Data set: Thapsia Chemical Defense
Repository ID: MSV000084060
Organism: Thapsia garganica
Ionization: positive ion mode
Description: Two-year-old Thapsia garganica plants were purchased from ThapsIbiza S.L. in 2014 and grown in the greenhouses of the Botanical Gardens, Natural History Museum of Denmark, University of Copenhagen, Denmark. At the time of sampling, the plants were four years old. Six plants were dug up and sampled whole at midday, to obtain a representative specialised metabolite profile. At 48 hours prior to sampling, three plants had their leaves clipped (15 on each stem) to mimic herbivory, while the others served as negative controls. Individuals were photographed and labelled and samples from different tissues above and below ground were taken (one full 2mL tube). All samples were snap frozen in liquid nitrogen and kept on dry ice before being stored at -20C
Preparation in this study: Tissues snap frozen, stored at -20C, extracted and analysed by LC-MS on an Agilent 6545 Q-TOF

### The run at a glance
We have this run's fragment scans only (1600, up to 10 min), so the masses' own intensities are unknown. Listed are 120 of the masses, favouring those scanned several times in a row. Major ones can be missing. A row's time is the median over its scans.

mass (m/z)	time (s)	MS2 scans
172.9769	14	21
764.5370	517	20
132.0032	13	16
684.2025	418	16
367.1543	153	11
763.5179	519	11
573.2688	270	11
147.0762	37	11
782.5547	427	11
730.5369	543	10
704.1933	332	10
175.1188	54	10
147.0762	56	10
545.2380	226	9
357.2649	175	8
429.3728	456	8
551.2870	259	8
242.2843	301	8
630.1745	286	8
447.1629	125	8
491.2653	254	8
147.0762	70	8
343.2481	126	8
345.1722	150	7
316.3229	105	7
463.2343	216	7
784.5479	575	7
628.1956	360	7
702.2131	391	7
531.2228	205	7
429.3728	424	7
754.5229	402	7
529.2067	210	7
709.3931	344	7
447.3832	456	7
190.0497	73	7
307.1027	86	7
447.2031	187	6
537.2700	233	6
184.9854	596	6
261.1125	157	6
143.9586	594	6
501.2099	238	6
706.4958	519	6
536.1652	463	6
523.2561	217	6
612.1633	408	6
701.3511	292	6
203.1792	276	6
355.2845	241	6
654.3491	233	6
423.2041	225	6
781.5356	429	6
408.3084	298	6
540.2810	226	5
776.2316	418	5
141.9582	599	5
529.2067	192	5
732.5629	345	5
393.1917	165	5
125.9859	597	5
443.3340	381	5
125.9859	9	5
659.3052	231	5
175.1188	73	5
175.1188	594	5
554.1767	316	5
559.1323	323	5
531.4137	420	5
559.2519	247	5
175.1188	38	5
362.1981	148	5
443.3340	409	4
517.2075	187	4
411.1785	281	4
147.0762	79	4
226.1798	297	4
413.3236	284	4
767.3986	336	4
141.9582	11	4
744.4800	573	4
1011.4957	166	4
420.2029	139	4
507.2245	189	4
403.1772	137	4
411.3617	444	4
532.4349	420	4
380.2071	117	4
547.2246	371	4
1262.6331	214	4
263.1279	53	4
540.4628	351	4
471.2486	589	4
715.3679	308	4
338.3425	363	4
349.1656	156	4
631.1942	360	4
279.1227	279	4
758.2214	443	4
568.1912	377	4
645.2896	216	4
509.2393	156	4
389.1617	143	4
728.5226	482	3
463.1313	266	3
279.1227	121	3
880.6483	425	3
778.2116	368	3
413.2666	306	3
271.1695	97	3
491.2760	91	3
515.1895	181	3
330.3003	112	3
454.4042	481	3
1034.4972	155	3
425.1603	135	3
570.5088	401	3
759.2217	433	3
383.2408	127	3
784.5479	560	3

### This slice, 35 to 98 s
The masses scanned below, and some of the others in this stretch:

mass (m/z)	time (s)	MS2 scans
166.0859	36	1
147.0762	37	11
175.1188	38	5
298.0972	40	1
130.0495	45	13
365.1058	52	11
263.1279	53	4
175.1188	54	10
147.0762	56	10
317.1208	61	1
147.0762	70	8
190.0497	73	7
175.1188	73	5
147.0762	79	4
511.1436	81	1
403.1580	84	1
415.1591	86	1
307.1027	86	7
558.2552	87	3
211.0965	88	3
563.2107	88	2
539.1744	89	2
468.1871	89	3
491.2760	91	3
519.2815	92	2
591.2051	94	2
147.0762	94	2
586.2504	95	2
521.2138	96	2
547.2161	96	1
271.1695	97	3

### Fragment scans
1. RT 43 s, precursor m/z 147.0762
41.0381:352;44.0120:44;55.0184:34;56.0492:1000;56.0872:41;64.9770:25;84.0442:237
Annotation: [M+H]+ of C5H10N2O3, probably Glutamine, NC(=O)CCC(N)C(=O)O.
Candidates for C5H10N2O3 [M+H]+, with the chance of each: Glutamine, NC(=O)CCC(N)C(=O)O: 88%; none of these: 12%
Peak formulas, by exact mass: m/z 41.0381 C3H5+; m/z 44.0120 CH2NO+; m/z 56.0492 C3H6N+; m/z 84.0442 C4H6NO+

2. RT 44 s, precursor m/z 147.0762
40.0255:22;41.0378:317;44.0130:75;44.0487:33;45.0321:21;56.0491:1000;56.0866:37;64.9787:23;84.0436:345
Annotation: [M+H]+ of C5H10N2O3, probably Glutamine, NC(=O)CCC(N)C(=O)O. Class: Carboxylic acids and derivatives.
Candidates for C5H10N2O3 [M+H]+, with the chance of each: Glutamine, NC(=O)CCC(N)C(=O)O: 88%; none of these: 12%
Peak formulas, by exact mass: m/z 41.0378 C3H5+; m/z 44.0130 CH2NO+; m/z 56.0491 C3H6N+; m/z 84.0436 C4H6NO+

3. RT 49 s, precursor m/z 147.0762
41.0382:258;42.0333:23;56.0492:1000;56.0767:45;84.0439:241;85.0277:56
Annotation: [M+H]+ of C5H10N2O3, probably Glutamine, NC(=O)CCC(N)C(=O)O. Class: Carboxylic acids and derivatives.
Candidates for C5H10N2O3 [M+H]+, with the chance of each: Glutamine, NC(=O)CCC(N)C(=O)O: 88%; none of these: 12%
Peak formulas, by exact mass: m/z 41.0382 C3H5+; m/z 56.0492 C3H6N+; m/z 84.0439 C4H6NO+; m/z 85.0277 C4H5O2+

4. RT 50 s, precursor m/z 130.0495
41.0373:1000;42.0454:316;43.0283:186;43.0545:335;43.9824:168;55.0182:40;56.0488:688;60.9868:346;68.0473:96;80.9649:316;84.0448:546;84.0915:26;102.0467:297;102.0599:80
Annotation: C5H8NO3+; most likely C5H7NO3 as [M+H]+. No structure assigned.

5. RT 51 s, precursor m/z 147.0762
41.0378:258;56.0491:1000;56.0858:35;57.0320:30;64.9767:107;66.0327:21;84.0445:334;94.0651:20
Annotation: [M+H]+ of C5H10N2O3, probably Glutamine, NC(=O)CCC(N)C(=O)O. Class: Carboxylic acids and derivatives.
Candidates for C5H10N2O3 [M+H]+, with the chance of each: Glutamine, NC(=O)CCC(N)C(=O)O: 87%; none of these: 13%
Peak formulas, by exact mass: m/z 41.0378 C3H5+; m/z 56.0491 C3H6N+; m/z 84.0445 C4H6NO+

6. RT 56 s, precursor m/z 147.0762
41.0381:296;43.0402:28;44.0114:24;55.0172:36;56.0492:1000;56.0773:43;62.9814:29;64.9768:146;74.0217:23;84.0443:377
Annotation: [M+H]+ of C5H10N2O3, probably Glutamine, NC(=O)CCC(N)C(=O)O. Class: Carboxylic acids and derivatives.
Candidates for C5H10N2O3 [M+H]+, with the chance of each: Glutamine, NC(=O)CCC(N)C(=O)O: 88%; none of these: 12%
Peak formulas, by exact mass: m/z 41.0381 C3H5+; m/z 56.0492 C3H6N+; m/z 84.0443 C4H6NO+

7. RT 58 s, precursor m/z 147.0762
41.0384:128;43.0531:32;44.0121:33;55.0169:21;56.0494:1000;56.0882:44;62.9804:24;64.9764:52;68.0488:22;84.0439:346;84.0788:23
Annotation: [M+H]+ of C5H10N2O3, probably Glutamine, NC(=O)CCC(N)C(=O)O.
Candidates for C5H10N2O3 [M+H]+, with the chance of each: Glutamine, NC(=O)CCC(N)C(=O)O: 87%; none of these: 13%
Peak formulas, by exact mass: m/z 41.0384 C3H5+; m/z 56.0494 C3H6N+; m/z 84.0439 C4H6NO+

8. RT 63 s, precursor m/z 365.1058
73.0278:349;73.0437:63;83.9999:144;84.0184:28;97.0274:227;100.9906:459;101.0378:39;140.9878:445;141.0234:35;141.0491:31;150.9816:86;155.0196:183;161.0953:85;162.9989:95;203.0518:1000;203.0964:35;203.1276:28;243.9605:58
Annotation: C12H22NaO11+; most likely C12H22O11 as [M+Na]+. No structure assigned. Class: Organooxygen compounds.
Peak formulas, by exact mass: m/z 73.0278 C3H5O2+; m/z 97.0274 C5H5O2+; m/z 161.0953 C11H13O+; m/z 203.0518 C6H12NaO6+

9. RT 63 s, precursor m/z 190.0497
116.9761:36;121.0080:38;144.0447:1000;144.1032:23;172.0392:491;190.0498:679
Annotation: [M+H]+ of C10H7NO3, probably Kynurenic acid, O=C(O)c1cc(=O)c2ccccc2[nH]1.
Candidates for C10H7NO3 [M+H]+, with the chance of each: Kynurenic acid, O=C(O)c1cc(=O)c2ccccc2[nH]1: 78%; 8-hydroxy-2-quinolinecarboxylic acid, O=C(O)c1ccc2cccc(O)c2n1: 4%; none of these: 18%
Peak formulas, by exact mass: m/z 144.0447 C9H6NO+; m/z 172.0392 C10H6NO2+; m/z 190.0498 precursor

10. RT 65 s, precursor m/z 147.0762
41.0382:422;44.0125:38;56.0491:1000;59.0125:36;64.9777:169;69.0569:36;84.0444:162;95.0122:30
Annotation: [M+H]+ of C5H10N2O3, probably Glutamine, NC(=O)CCC(N)C(=O)O. Class: Carboxylic acids and derivatives.
Candidates for C5H10N2O3 [M+H]+, with the chance of each: Glutamine, NC(=O)CCC(N)C(=O)O: 87%; none of these: 13%
Peak formulas, by exact mass: m/z 41.0382 C3H5+; m/z 56.0491 C3H6N+; m/z 84.0444 C4H6NO+

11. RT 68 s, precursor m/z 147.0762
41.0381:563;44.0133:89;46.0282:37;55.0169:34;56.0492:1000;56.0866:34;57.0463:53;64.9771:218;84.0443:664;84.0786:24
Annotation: [M+H]+ of C5H10N2O3, probably Glutamine, NC(=O)CCC(N)C(=O)O. Class: Carboxylic acids and derivatives.
Candidates for C5H10N2O3 [M+H]+, with the chance of each: Glutamine, NC(=O)CCC(N)C(=O)O: 87%; none of these: 13%
Peak formulas, by exact mass: m/z 41.0381 C3H5+; m/z 44.0133 CH2NO+; m/z 56.0492 C3H6N+; m/z 84.0443 C4H6NO+

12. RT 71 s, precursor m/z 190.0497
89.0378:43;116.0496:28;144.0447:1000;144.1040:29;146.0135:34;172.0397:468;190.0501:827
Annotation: [M+H]+ of C10H7NO3, probably Kynurenic acid, O=C(O)c1cc(=O)c2ccccc2[nH]1.
Candidates for C10H7NO3 [M+H]+, with the chance of each: Kynurenic acid, O=C(O)c1cc(=O)c2ccccc2[nH]1: 78%; 8-hydroxy-2-quinolinecarboxylic acid, O=C(O)c1ccc2cccc(O)c2n1: 4%; none of these: 18%
Peak formulas, by exact mass: m/z 89.0378 C7H5+; m/z 144.0447 C9H6NO+; m/z 172.0397 C10H6NO2+; m/z 190.0501 precursor

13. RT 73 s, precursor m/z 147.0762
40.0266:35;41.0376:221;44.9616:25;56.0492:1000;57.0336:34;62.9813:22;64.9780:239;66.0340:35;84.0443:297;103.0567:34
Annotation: [M+H]+ of C5H10N2O3, probably Glutamine, NC(=O)CCC(N)C(=O)O.
Candidates for C5H10N2O3 [M+H]+, with the chance of each: Glutamine, NC(=O)CCC(N)C(=O)O: 86%; none of these: 14%
Peak formulas, by exact mass: m/z 41.0376 C3H5+; m/z 56.0492 C3H6N+; m/z 84.0443 C4H6NO+

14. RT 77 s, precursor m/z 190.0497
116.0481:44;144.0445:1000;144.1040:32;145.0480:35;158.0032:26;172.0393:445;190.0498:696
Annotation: [M+H]+ of C10H7NO3, probably Kynurenic acid, O=C(O)c1cc(=O)c2ccccc2[nH]1.
Candidates for C10H7NO3 [M+H]+, with the chance of each: Kynurenic acid, O=C(O)c1cc(=O)c2ccccc2[nH]1: 78%; 8-hydroxy-2-quinolinecarboxylic acid, O=C(O)c1ccc2cccc(O)c2n1: 4%; none of these: 18%
Peak formulas, by exact mass: m/z 116.0481 C8H6N+; m/z 144.0445 C9H6NO+; m/z 172.0393 C10H6NO2+; m/z 190.0498 precursor

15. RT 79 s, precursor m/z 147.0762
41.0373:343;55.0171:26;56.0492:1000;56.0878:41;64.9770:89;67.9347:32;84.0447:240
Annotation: [M+H]+ of C5H10N2O3, probably Glutamine, NC(=O)CCC(N)C(=O)O. Class: Carboxylic acids and derivatives.
Candidates for C5H10N2O3 [M+H]+, with the chance of each: Glutamine, NC(=O)CCC(N)C(=O)O: 88%; none of these: 12%
Peak formulas, by exact mass: m/z 56.0492 C3H6N+; m/z 84.0447 C4H6NO+

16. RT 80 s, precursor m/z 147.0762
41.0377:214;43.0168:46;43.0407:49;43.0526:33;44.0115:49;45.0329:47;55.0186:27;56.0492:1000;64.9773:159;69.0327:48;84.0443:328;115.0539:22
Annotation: [M+H]+ of C5H10N2O3, probably Glutamine, NC(=O)CCC(N)C(=O)O.
Candidates for C5H10N2O3 [M+H]+, with the chance of each: Glutamine, NC(=O)CCC(N)C(=O)O: 86%; none of these: 14%
Peak formulas, by exact mass: m/z 41.0377 C3H5+; m/z 43.0168 C2H3O+; m/z 45.0329 C2H5O+; m/z 56.0492 C3H6N+; m/z 69.0327 C4H5O+; m/z 84.0443 C4H6NO+

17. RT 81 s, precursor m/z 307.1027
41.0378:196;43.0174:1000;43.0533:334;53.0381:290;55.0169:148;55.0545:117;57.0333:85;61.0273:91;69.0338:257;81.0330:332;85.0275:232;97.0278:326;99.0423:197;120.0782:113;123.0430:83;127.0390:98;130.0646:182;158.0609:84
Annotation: The ion is C12H19O9+. This scan alone may not settle the call.
Peak formulas, by exact mass: m/z 41.0378 C3H5+; m/z 43.0174 C2H3O+; m/z 43.0533 C3H7+; m/z 53.0381 C4H5+; m/z 55.0169 C3H3O+; m/z 55.0545 C4H7+; m/z 57.0333 C3H5O+; m/z 61.0273 C2H5O2+; m/z 69.0338 C4H5O+; m/z 81.0330 C5H5O+; m/z 85.0275 C4H5O2+; m/z 97.0278 C5H5O2+; m/z 123.0430 C7H7O2+; m/z 127.0390 C6H7O3+

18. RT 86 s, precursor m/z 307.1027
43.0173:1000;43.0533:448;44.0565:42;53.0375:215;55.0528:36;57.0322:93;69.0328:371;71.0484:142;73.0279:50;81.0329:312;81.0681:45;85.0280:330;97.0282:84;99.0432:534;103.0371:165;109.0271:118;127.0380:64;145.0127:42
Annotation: The ion is C12H19O9+. This scan alone may not settle the call.
Peak formulas, by exact mass: m/z 43.0173 C2H3O+; m/z 43.0533 C3H7+; m/z 53.0375 C4H5+; m/z 57.0322 C3H5O+; m/z 69.0328 C4H5O+; m/z 71.0484 C4H7O+; m/z 73.0279 C3H5O2+; m/z 81.0329 C5H5O+; m/z 85.0280 C4H5O2+; m/z 97.0282 C5H5O2+; m/z 99.0432 C5H7O2+; m/z 109.0271 C6H5O2+; m/z 127.0380 C6H7O3+; m/z 145.0127 C5H5O5+

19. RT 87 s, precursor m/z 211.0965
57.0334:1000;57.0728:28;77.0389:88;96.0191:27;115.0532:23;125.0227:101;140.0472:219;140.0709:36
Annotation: [M+H]+ of C11H14O4; best candidate, uncertain: Propiosyringone, CCC(=O)c1cc(OC)c(O)c(OC)c1. Class: Organooxygen compounds.
Candidates for C11H14O4 [M+H]+, with the chance of each: Propiosyringone, CCC(=O)c1cc(OC)c(O)c(OC)c1: 69%; none of these: 31%
Peak formulas, by exact mass: m/z 57.0334 C3H5O+; m/z 77.0389 C6H5+; m/z 125.0227 C6H5O3+; m/z 140.0472 C7H8O3+•

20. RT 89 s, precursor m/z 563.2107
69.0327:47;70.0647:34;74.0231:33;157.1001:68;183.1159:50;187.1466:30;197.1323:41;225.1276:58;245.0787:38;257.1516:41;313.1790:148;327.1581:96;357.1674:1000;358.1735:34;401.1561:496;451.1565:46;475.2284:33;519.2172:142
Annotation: Ion formula probably C26H36NaO12+. This scan alone may not settle the call.
Peak formulas, by exact mass: m/z 69.0327 C4H5O+; m/z 157.1001 C12H13+; m/z 183.1159 C14H15+; m/z 197.1323 C15H17+; m/z 225.1276 C16H17O+; m/z 313.1790 C20H25O3+; m/z 327.1581 C20H23O4+; m/z 401.1561 C20H26NaO7+; m/z 519.2172 C25H36NaO10+

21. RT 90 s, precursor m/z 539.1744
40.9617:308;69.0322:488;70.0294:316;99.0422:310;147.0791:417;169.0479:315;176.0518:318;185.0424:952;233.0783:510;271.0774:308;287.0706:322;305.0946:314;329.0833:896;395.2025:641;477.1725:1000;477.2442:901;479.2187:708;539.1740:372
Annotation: Ion formula probably C23H32NaO13+. This scan alone may not settle the call.
Peak formulas, by exact mass: m/z 69.0322 C4H5O+; m/z 99.0422 C3H8NaO2+; m/z 147.0791 C10H11O+; m/z 169.0479 C8H9O4+; m/z 185.0424 C6H10NaO5+; m/z 233.0783 C11H14NaO4+; m/z 271.0774 C10H16NaO7+; m/z 287.0706 C19H11O3+; m/z 329.0833 C12H18NaO9+; m/z 477.1725 C22H30NaO10+; m/z 539.1740 precursor

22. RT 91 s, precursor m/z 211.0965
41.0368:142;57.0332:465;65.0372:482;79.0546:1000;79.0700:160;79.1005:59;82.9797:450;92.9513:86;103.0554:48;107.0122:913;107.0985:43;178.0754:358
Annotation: C11H15O4+; most likely C11H14O4 as [M+H]+. No structure assigned.
Peak formulas, by exact mass: m/z 57.0332 C3H5O+; m/z 79.0546 C6H7+

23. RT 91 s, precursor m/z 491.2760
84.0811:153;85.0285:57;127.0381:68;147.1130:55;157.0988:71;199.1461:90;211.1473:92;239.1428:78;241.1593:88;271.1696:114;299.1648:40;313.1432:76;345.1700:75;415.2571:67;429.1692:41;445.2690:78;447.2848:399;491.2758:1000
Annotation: Tentative formulas, best first: C26H39N2O7+, score 0.70. Top candidate: [M+H]+ of C26H38N2O7. Under C26H39N2O7+: fragments: 447.2848 C25H39N2O5+, 445.2690 C25H37N2O5+, 415.2571 C24H35N2O4+, 345.1700 C20H25O5+, 313.1432 C19H21O4+, 299.1648 C19H23O3+, 271.1696 C18H23O2+, 241.1593 C17H21O+, 239.1428 C17H19O+, 211.1473 C16H19+, 147.1130 C6H15N2O2+, 127.0381 C6H7O3+, 85.0285 C4H5O2+, 84.0811 C5H10N+. Losses from the precursor: CO2 to 447.2848, CH2O2 to 445.2690.

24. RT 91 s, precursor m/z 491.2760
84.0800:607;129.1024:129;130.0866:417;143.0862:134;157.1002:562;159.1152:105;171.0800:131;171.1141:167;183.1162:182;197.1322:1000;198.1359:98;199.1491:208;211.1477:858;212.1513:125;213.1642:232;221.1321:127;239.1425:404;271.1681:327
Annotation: Small ions: 157.1002 C12H13+, 130.0866 C6H12NO2+, 129.1024 C6H13N2O+, 84.0800 C5H10N+.

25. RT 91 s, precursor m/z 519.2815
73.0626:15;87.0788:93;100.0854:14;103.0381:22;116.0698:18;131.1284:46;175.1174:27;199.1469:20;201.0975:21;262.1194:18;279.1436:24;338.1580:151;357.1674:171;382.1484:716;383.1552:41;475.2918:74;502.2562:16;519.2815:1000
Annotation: Tentative formulas, best first: C26H39N4O7+, score 0.25. Losses from the precursor: CO2 to 475.2918. Small ions: 131.1284 C5H15N4+.

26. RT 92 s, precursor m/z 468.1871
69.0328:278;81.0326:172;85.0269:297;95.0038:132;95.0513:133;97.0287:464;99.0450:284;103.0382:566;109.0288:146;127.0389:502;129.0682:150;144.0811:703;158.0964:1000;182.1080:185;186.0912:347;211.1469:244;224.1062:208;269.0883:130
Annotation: Ion formula probably C22H30NO10+.
Peak formulas, by exact mass: m/z 69.0328 C4H5O+; m/z 81.0326 C5H5O+; m/z 97.0287 C5H5O2+; m/z 103.0382 C4H7O3+; m/z 109.0288 C6H5O2+; m/z 127.0389 C6H7O3+; m/z 144.0811 C10H10N+; m/z 158.0964 C11H12N+; m/z 182.1080 C14H14+•; m/z 186.0912 C12H12NO+; m/z 211.1469 C16H19+; m/z 224.1062 C15H14NO+; m/z 269.0883 C12H15NO6+•

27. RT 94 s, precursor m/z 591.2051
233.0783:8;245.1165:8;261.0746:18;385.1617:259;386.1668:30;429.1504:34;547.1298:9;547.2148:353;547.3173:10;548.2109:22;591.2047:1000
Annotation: Ion formula probably C27H36NaO13+. Another ion of the same compound would help confirm this.
Peak formulas, by exact mass: m/z 261.0746 C14H13O5+; m/z 429.1504 C21H26NaO8+; m/z 547.2148 C26H36NaO11+; m/z 591.2047 precursor

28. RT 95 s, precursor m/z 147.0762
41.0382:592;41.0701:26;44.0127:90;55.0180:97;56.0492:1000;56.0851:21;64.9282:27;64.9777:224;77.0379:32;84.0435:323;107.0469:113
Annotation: [M+H]+ of C5H10N2O3, probably Glutamine, NC(=O)CCC(N)C(=O)O. Class: Carboxylic acids and derivatives.
Candidates for C5H10N2O3 [M+H]+, with the chance of each: Glutamine, NC(=O)CCC(N)C(=O)O: 86%; none of these: 14%
Peak formulas, by exact mass: m/z 41.0382 C3H5+; m/z 44.0127 CH2NO+; m/z 55.0180 C3H3O+; m/z 56.0492 C3H6N+; m/z 84.0435 C4H6NO+

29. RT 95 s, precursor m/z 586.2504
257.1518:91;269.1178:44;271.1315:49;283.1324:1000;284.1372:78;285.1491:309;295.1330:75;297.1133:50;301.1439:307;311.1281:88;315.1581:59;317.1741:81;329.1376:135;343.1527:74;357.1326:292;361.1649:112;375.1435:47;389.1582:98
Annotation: Ion formula probably C27H40NO13+.
Peak formulas, by exact mass: m/z 257.1518 C17H21O2+; m/z 269.1178 C17H17O3+; m/z 271.1315 C17H19O3+; m/z 283.1324 C18H19O3+; m/z 285.1491 C18H21O3+; m/z 295.1330 C19H19O3+; m/z 301.1439 C18H21O4+; m/z 311.1281 C19H19O4+; m/z 315.1581 C19H23O4+; m/z 317.1741 C19H25O4+; m/z 329.1376 C19H21O5+; m/z 343.1527 C20H23O5+; m/z 361.1649 C20H25O6+; m/z 375.1435 C20H23O7+; m/z 389.1582 C21H25O7+

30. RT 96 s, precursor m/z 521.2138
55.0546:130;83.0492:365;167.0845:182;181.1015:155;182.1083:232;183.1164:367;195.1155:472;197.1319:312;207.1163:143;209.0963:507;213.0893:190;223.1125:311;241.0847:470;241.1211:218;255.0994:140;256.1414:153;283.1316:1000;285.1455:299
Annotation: Small ions: 83.0492 C5H7O+, 55.0546 C4H7+.

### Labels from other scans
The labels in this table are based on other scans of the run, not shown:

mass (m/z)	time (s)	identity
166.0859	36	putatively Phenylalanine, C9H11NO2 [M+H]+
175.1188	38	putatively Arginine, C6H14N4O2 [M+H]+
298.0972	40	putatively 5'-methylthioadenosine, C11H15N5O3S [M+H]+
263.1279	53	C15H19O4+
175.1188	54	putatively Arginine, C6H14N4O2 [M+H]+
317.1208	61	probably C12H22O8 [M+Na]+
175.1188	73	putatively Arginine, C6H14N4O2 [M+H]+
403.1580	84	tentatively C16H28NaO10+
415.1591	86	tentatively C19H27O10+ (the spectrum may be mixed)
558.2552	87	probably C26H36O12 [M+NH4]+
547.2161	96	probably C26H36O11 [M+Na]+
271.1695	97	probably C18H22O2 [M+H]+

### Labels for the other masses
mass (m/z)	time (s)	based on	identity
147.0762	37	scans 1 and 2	likely Glutamine, C5H10N2O3 [M+H]+
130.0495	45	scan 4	probably C5H7NO3 [M+H]+
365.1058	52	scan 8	probably C12H22O11 [M+Na]+
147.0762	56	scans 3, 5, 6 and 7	likely Glutamine, C5H10N2O3 [M+H]+
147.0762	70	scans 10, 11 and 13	likely Glutamine, C5H10N2O3 [M+H]+
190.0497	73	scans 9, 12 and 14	likely Kynurenic acid, C10H7NO3 [M+H]+
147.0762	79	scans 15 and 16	likely Glutamine, C5H10N2O3 [M+H]+
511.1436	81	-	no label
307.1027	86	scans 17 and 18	probably C12H19O9+
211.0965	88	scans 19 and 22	tentatively Propiosyringone, C11H14O4 [M+H]+
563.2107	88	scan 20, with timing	probably [M+Na]+ of the molecule that gives 558.2552 (C26H36O12)
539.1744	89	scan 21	tentatively C23H32NaO13+
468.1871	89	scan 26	tentatively C22H30NO10+
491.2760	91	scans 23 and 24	no label
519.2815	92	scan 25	no label
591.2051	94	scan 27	tentatively C27H36NaO13+
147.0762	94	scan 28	likely Glutamine, C5H10N2O3 [M+H]+
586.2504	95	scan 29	tentatively C27H40NO13+
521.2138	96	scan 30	no label

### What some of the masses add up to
- At 87 s, 2 masses probably come from one molecule, C26H36O12: 558.2552 [M+NH4]+ and 563.2107 [M+Na]+.